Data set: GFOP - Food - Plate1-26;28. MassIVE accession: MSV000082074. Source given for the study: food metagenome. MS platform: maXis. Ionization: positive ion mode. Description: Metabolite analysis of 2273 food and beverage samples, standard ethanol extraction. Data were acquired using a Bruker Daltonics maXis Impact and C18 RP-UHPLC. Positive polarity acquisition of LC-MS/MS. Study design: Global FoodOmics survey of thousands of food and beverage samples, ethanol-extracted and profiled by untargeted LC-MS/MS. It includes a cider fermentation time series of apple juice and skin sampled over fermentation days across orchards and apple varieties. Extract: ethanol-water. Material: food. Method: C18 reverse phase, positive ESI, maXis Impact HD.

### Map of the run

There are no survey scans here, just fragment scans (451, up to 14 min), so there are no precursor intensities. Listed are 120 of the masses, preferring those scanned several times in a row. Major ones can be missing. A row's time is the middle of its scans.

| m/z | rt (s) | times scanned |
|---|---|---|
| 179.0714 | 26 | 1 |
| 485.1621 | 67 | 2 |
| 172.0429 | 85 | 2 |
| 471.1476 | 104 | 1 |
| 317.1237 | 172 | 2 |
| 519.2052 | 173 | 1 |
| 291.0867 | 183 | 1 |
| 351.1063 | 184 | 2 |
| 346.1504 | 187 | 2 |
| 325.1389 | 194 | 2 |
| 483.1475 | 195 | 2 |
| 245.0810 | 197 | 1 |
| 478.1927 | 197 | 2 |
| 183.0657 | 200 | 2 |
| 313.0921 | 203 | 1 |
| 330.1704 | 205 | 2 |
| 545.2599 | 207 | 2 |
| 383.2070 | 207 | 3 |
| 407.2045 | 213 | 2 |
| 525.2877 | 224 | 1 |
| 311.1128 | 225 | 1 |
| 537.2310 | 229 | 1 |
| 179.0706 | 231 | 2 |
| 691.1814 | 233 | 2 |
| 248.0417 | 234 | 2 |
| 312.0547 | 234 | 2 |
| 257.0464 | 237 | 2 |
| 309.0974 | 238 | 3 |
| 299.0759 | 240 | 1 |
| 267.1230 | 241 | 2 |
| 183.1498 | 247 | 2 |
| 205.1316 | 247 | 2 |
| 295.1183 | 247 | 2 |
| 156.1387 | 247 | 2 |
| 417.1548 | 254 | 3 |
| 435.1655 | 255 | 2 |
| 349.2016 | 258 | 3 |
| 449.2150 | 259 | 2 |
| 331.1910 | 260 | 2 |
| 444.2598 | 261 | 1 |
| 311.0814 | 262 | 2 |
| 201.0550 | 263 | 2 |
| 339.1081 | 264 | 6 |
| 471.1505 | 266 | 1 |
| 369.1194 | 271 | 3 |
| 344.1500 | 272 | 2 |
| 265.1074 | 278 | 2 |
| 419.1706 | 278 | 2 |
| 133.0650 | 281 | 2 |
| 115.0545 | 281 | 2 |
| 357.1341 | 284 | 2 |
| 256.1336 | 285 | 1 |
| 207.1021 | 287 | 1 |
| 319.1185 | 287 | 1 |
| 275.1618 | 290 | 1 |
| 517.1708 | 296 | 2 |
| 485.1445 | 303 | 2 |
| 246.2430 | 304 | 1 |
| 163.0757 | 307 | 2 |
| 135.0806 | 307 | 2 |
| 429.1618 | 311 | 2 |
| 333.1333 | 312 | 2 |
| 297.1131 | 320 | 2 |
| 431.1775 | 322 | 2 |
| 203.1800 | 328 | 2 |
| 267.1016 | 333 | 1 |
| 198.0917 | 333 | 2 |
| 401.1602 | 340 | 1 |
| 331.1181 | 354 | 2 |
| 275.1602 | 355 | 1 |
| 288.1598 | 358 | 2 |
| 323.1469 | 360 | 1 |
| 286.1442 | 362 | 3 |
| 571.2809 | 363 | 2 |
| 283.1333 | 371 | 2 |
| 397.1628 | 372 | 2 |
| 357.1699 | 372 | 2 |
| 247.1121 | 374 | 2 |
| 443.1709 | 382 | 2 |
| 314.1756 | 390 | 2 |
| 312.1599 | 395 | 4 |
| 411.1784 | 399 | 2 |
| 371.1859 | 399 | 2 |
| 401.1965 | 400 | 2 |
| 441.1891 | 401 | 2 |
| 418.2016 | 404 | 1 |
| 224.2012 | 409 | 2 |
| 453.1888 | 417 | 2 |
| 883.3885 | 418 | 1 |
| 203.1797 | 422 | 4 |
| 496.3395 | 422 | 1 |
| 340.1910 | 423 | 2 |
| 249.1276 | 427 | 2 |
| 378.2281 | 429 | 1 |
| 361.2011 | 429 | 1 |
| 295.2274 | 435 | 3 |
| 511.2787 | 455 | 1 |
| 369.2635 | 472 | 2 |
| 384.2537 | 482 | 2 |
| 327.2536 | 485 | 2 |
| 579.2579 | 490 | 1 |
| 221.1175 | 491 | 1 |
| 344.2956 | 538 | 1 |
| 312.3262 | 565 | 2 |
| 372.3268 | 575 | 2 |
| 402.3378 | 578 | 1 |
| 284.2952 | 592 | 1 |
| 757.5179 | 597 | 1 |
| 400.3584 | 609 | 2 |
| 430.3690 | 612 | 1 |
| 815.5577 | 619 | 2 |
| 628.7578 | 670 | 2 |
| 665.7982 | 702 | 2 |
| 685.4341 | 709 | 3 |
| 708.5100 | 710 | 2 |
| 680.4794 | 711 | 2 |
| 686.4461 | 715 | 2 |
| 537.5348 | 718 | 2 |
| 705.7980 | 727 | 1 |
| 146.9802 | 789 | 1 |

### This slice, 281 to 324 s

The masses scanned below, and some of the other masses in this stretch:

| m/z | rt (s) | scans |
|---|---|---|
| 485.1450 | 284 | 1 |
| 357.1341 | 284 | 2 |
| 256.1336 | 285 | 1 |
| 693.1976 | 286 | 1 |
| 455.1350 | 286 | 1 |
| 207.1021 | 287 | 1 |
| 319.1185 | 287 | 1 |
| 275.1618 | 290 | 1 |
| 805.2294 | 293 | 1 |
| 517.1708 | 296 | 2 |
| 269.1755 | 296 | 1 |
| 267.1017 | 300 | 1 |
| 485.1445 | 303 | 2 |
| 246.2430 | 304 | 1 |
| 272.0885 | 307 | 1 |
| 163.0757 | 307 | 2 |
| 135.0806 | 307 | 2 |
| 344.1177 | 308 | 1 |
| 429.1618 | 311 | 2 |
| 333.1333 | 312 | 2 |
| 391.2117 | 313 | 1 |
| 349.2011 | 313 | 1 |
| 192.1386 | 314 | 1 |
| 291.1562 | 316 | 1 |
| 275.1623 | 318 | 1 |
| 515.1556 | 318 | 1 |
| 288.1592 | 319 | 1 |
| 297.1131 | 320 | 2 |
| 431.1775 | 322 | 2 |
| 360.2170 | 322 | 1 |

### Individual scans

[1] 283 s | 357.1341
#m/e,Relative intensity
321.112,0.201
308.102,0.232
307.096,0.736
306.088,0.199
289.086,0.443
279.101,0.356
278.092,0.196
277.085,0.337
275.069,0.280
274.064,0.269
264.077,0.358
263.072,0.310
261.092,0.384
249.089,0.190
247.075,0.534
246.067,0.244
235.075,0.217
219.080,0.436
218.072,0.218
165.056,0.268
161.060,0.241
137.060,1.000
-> C20H21O6+; most likely C20H20O6 as [M+H]+. No structure assigned. Confidence 0.79.
Structure candidates for C20H20O6 [M+H]+, most likely first:
Balanophonin, COc1cc(C2Oc3c(OC)cc(C=CC=O)cc3C2CO)ccc1O, p=0.43
COc1cc2c(cc1O)-c1c(OC)cc(C=CC=O)cc1C(CO)C2O, p=0.04
something else, p=0.53
Peaks:
137.060 C8H9O2+
161.060 C10H9O2+
165.056 C9H9O3+
218.072 C16H10O+•
219.080 C16H11O+
246.067 C17H10O2+•
247.075 C17H11O2+
261.092 C18H13O2+
263.072 C17H11O3+
274.064 C18H10O3+•
279.101 C18H15O3+ (C2H6O3 lost)
289.086 C19H13O3+
307.096 C19H15O4+
321.112 C20H17O4+ (2 H2O lost)

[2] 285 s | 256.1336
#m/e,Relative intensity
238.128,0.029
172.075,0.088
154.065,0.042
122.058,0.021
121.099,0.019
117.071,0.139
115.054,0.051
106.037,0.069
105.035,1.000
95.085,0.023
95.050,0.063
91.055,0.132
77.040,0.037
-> Best ion formula, uncertain: C16H18NO2+. This ion alone may not settle the call. Confidence 0.77.
Peaks:
91.055 C7H7+
105.035 C7H5O+
115.054 C9H7+
117.071 C9H9+
154.065 C11H8N+
172.075 C11H10NO+ (C5H8O lost)

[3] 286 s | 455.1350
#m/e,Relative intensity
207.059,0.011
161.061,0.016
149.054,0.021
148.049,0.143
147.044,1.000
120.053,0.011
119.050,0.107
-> Best ion formula, uncertain: C24H23O9+. Confidence 0.73.
Structure candidates for C24H24O10 [M+H-H2O]+, most likely first:
O=C(C=Cc1ccc(O)cc1)OCC1OC(OC(=O)C=Cc2ccc(O)cc2)C(O)C(O)C1O, p=0.10
something else, p=0.90
Peaks:
119.050 C8H7O+
147.044 C9H7O2+

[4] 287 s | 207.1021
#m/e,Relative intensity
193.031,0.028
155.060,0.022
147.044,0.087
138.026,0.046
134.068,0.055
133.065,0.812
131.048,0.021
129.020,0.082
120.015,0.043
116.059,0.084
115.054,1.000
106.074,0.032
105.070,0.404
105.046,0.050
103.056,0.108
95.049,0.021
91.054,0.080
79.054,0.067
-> C12H15O3+; most likely C12H14O3 as [M+H]+. No structure assigned. Confidence 0.95.
Structure candidates for C12H14O3 [M+H]+, most likely first:
Ethyl methylphenylglycidate, CCOC(=O)C1OC1(C)c1ccccc1, p=0.37
ethyl 2-oxo-4-phenylbutanoate, CCOC(=O)C(=O)CCc1ccccc1, p=0.06
something else, p=0.57
Peaks:
79.054 C6H7+
91.054 C7H7+
105.070 C8H9+
115.054 C9H7+ (C3H8O3 lost)
133.065 C9H9O+ (C3H6O2 lost)
147.044 C9H7O2+ (C3H8O lost)

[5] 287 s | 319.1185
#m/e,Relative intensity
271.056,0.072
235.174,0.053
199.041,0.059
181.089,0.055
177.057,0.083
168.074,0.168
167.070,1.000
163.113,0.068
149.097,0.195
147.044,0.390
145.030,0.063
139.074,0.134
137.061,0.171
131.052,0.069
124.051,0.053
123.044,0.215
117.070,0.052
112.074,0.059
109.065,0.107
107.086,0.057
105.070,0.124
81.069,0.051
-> C17H19O6+; most likely C17H18O6 as [M+H]+. No structure assigned. Confidence 0.80.
Structure candidates for C17H18O6 [M+H]+, most likely first:
COc1cc(OC)c2c(c1)OC(c1ccc(O)c(O)c1)C(O)C2, p=0.15
something else, p=0.85
Peaks:
81.069 C6H9+
105.070 C8H9+
107.086 C8H11+
109.065 C7H9O+
117.070 C9H9+
123.044 C7H7O2+
137.061 C8H9O2+
147.044 C9H7O2+
149.097 C10H13O+
167.070 C9H11O3+

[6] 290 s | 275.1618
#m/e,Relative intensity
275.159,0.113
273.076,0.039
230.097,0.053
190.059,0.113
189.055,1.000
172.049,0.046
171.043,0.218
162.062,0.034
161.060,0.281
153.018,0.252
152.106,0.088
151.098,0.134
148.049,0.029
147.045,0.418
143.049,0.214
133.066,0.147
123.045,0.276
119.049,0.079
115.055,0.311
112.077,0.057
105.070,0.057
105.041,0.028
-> Fragments with one fitting formula: 151.098 C7H11N4+, 105.070 C8H9+.

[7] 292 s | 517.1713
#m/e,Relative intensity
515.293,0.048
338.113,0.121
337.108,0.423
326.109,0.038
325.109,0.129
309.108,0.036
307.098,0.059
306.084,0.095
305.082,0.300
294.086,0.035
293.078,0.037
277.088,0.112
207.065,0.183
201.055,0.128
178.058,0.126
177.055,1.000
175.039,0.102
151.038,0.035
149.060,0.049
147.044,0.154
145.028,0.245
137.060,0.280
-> Best ion formula, uncertain: C26H29O11+. Confidence 0.70.
Peaks:
137.060 C8H9O2+
145.028 C9H5O2+
147.044 C9H7O2+
149.060 C9H9O2+
175.039 C10H7O3+
177.055 C10H9O3+
201.055 C12H9O3+
207.065 C11H11O4+
337.108 C20H17O5+

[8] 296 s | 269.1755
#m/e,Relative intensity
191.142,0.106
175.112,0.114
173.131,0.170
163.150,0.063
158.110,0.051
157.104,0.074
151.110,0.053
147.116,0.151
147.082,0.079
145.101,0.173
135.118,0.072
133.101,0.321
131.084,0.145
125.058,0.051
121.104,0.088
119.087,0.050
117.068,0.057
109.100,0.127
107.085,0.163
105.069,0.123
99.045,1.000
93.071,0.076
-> Ion formula C15H25O4+; adduct and structure open. Confidence 0.97.
Peaks:
93.071 C7H9+
99.045 C5H7O2+
107.085 C8H11+
133.101 C10H13+
145.101 C11H13+
147.116 C11H15+
175.112 C12H15O+

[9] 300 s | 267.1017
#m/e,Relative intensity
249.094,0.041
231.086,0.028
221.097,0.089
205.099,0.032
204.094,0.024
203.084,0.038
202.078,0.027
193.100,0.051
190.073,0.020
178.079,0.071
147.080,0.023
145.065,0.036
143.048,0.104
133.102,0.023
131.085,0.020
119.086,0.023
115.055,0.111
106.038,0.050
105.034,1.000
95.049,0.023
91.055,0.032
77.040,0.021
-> Ion formula C17H15O3+; adduct and structure open. Confidence 0.96.
Peaks:
105.034 C7H5O+
115.055 C9H7+
221.097 C16H13O+ (CH2O2 lost)

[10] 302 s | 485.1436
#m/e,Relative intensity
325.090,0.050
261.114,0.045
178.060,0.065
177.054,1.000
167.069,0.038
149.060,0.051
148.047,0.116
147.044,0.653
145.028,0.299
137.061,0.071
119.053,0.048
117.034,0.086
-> Ion formula C25H25O10+; adduct and structure open. Confidence 1.00.
Peaks:
117.034 C8H5O+
145.028 C9H5O2+
147.044 C9H7O2+
149.060 C9H9O2+
177.054 C10H9O3+

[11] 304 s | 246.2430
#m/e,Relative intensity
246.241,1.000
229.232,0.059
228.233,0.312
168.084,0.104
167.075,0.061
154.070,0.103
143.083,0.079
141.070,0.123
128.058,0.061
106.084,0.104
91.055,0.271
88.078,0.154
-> Losses from the precursor: H2O to 228.233.

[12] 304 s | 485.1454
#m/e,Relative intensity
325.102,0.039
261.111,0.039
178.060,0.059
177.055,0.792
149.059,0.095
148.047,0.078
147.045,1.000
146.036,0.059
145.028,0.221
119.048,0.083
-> Ion formula C25H25O10+; adduct and structure open. Confidence 1.00.
Peaks:
145.028 C9H5O2+
147.045 C9H7O2+
149.059 C9H9O2+
177.055 C10H9O3+

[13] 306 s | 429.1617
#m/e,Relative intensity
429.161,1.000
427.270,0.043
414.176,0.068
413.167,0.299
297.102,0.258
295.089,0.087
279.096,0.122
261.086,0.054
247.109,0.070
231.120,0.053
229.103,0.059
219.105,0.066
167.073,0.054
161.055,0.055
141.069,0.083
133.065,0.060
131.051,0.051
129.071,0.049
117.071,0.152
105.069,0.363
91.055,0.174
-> Fragments with one fitting formula: 133.065 C9H9O+, 91.055 C7H7+.

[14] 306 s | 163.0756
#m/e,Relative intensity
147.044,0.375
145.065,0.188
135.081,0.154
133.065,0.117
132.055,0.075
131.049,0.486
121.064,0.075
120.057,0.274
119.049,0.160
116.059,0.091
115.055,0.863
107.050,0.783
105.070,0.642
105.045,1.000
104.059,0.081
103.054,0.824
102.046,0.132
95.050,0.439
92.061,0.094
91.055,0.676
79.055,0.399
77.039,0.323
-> C10H11O2+; most likely C10H10O2 as [M+H]+. No structure assigned. Confidence 0.71.
Structure candidates for C10H10O2 [M+H]+, most likely first:
2-methoxycinnamaldehyde, COc1ccccc1C=CC=O, p=0.13
something else, p=0.87
Peaks:
77.039 C6H5+ (C4H6O2 lost)
79.055 C6H7+ (C4H4O2 lost)
91.055 C7H7+ (C3H4O2 lost)
95.050 C6H7O+ (C4H4O lost)
102.046 C8H6+•
103.054 C8H7+ (C2H4O2 lost)
105.070 C8H9+ (C2H2O2 lost)
107.050 C7H7O+ (C3H4O lost)
115.055 C9H7+ (CH4O2 lost)
119.049 C8H7O+ (C2H4O lost)
120.057 C8H8O+•
131.049 C9H7O+ (CH4O lost)
133.065 C9H9O+ (CH2O lost)
135.081 C9H11O+ (CO lost)
145.065 C10H9O+ (H2O lost)
147.044 C9H7O2+ (CH4 lost)

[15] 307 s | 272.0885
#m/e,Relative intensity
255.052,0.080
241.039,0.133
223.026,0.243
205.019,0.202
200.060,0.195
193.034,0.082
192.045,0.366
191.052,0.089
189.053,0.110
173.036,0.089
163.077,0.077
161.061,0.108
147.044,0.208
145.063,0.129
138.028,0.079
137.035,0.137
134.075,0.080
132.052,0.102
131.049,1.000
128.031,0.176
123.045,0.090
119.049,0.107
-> Not annotated.

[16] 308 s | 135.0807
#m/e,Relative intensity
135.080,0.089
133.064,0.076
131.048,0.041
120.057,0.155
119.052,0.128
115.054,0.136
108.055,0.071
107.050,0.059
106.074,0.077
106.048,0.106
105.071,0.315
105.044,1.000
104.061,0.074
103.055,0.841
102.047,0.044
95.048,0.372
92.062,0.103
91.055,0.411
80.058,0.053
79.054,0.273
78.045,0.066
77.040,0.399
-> C9H11O+; most likely C9H10O as [M+H]+. No structure assigned. Confidence 0.81.
Structure candidates for C9H10O [M+H]+, most likely first:
4-Vinylanisole, C=Cc1ccc(OC)cc1, p=0.25
2-Vinylanisole, C=Cc1ccccc1OC, p=0.15
something else, p=0.60
Peaks:
77.040 C6H5+ (C3H6O lost)
79.054 C6H7+ (C3H4O lost)
91.055 C7H7+ (C2H4O lost)
92.062 C7H8+•
103.055 C8H7+ (CH4O lost)
105.071 C8H9+ (CH2O lost)
107.050 C7H7O+ (C2H4 lost)
120.057 C8H8O+•
135.080 C9H11O+ (precursor)

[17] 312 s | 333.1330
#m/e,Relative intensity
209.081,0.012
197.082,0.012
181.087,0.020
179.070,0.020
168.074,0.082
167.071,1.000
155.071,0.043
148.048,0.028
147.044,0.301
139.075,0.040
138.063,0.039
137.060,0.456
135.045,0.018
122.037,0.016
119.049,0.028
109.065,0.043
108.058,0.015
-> Ion formula C18H21O6+; adduct and structure open. Confidence 1.00.
Peaks:
109.065 C7H9O+
137.060 C8H9O2+
139.075 C8H11O2+
147.044 C9H7O2+
155.071 C8H11O3+
167.071 C9H11O3+

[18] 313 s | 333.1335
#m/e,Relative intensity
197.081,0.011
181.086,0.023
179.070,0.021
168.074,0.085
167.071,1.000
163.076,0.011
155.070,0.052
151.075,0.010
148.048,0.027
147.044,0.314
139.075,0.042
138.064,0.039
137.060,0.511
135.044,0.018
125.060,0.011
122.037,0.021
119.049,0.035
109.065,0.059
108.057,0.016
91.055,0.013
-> Ion formula C18H21O6+; adduct and structure open. Confidence 1.00.
Peaks:
109.065 C7H9O+
137.060 C8H9O2+
139.075 C8H11O2+
147.044 C9H7O2+
155.070 C8H11O3+
167.071 C9H11O3+

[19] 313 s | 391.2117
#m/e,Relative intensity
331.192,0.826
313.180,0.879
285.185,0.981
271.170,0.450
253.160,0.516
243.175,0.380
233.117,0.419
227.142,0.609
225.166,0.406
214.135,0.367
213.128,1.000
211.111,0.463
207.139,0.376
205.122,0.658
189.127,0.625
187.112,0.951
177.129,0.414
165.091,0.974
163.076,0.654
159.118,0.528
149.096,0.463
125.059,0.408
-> Ion formula C22H31O6+; adduct and structure open. Confidence 0.96.
Peaks:
149.096 C10H13O+
159.118 C12H15+
163.076 C10H11O2+
165.091 C10H13O2+
177.129 C12H17O+
187.112 C13H15O+
189.127 C13H17O+
205.122 C13H17O2+
207.139 C13H19O2+
211.111 C15H15O+
213.128 C15H17O+
214.135 C15H18O+•
233.117 C14H17O3+
243.175 C17H23O+
271.170 C18H23O2+
285.185 C19H25O2+
313.180 C20H25O3+ (C2H6O3 lost)
331.192 C20H27O4+ (C2H4O2 lost)

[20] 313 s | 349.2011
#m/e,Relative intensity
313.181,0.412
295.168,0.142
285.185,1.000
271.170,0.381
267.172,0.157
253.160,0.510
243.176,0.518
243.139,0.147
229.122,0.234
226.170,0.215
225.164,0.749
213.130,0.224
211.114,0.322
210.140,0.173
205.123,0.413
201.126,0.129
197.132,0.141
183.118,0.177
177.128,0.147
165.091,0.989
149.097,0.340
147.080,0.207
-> Best ion formula, uncertain: C20H29O5+. The call may need more than this one scan. Confidence 0.61.
Peaks:
149.097 C10H13O+
165.091 C10H13O2+
177.128 C12H17O+
197.132 C15H17+
205.123 C13H17O2+
210.140 C16H18+•
225.164 C17H21+
229.122 C15H17O2+
243.139 C16H19O2+
253.160 C18H21O+
271.170 C18H23O2+ (C2H6O3 lost)
285.185 C19H25O2+ (CH2O2 + H2O lost)
313.181 C20H25O3+ (2 H2O lost)

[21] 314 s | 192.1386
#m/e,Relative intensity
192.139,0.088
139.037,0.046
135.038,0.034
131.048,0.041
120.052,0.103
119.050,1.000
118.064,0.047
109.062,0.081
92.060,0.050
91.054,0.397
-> Best ion formula, uncertain: C12H18NO+. This scan alone may not settle the call.

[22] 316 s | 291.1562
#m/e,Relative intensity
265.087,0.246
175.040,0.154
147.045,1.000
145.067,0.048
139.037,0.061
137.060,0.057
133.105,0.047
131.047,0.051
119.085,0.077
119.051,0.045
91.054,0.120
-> Fragments with one fitting formula: 137.060 C8H9O2+, 91.054 C7H7+.

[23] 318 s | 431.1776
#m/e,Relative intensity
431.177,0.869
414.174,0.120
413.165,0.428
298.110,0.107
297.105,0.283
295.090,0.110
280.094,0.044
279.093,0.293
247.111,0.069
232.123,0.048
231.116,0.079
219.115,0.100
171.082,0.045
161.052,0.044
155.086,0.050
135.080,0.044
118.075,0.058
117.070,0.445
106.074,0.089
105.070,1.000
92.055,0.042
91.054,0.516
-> Fragments with one fitting formula: 117.070 C9H9+, 105.070 C8H9+, 91.054 C7H7+.

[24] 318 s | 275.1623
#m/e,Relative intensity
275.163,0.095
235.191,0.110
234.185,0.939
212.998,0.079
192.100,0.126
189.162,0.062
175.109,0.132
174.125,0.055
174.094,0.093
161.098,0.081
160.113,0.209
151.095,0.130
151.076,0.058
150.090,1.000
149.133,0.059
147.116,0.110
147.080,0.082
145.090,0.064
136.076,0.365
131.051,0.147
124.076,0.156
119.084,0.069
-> Fragments with one fitting formula: 151.076 C9H11O2+, 149.133 C11H17+, 124.076 C7H10NO+.

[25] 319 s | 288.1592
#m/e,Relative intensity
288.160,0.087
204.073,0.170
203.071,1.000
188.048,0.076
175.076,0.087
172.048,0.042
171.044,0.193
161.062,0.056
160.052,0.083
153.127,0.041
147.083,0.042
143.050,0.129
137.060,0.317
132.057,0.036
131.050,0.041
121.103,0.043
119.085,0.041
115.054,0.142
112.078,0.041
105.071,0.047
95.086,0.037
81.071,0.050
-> Ion formula C17H22NO3+; adduct and structure open. Confidence 1.00.
Peaks:
81.071 C6H9+
105.071 C8H9+
115.054 C9H7+
119.085 C9H11+
131.050 C9H7O+
137.060 C8H9O2+
143.050 C10H7O+
153.127 C10H17O+
171.044 C11H7O2+
175.076 C11H11O2+
203.071 C12H11O3+ (C5H11N lost)
288.160 C17H22NO3+ (precursor)

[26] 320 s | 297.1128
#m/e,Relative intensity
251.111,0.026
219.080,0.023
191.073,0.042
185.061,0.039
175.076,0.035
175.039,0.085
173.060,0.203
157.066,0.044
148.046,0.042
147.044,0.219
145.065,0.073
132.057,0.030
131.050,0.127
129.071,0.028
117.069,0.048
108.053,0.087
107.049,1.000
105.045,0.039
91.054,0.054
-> Best ion formula, uncertain: C18H17O4+. Confidence 0.70.
Peaks:
91.054 C7H7+
107.049 C7H7O+
117.069 C9H9+
131.050 C9H7O+
145.065 C10H9O+
147.044 C9H7O2+
173.060 C11H9O2+
175.039 C10H7O3+

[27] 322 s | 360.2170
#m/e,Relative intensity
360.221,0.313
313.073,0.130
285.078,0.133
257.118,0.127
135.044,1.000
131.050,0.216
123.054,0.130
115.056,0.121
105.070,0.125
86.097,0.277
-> Ion formula C21H30NO4+; adduct and structure open. Confidence 1.00. Likely class: Benzodioxoles.
Peaks:
86.097 C5H12N+
105.070 C8H9+
131.050 C9H7O+
135.044 C8H7O2+
257.118 C16H17O3+
360.221 C21H30NO4+ (precursor)

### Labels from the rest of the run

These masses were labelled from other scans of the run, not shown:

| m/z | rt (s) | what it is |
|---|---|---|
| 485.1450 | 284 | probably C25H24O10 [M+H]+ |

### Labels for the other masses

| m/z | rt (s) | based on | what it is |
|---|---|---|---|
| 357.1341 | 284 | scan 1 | probably C20H20O6 [M+H]+ |
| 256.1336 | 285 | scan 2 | tentatively C16H18NO2+ |
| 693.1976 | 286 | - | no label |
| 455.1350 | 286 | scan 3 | tentatively C24H23O9+ |
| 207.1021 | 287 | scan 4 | probably C12H14O3 [M+H]+ |
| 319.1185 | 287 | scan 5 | probably C17H18O6 [M+H]+ |
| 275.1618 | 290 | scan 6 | no label |
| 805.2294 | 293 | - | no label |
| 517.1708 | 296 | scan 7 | tentatively C26H29O11+ |
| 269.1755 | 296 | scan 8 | C15H25O4+ |
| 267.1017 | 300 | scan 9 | C17H15O3+ |
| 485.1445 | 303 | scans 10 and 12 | C25H25O10+ |
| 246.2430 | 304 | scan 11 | no label |
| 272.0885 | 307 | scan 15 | no label |
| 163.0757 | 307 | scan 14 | probably C10H10O2 [M+H]+ |
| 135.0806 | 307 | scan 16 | probably C9H10O [M+H]+ |
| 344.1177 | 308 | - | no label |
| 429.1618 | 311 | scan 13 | no label |
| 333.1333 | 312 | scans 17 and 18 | C18H21O6+ |
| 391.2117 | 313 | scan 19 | C22H31O6+ |
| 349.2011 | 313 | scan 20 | tentatively C20H29O5+ |
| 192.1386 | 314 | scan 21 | tentatively C12H18NO+ |
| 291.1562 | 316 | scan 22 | no label |
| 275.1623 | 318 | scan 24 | no label |
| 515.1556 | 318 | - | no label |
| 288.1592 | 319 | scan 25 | C17H22NO3+ |
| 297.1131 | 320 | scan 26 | tentatively C18H17O4+ |
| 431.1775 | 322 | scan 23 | no label |
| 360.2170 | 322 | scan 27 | C21H30NO4+ |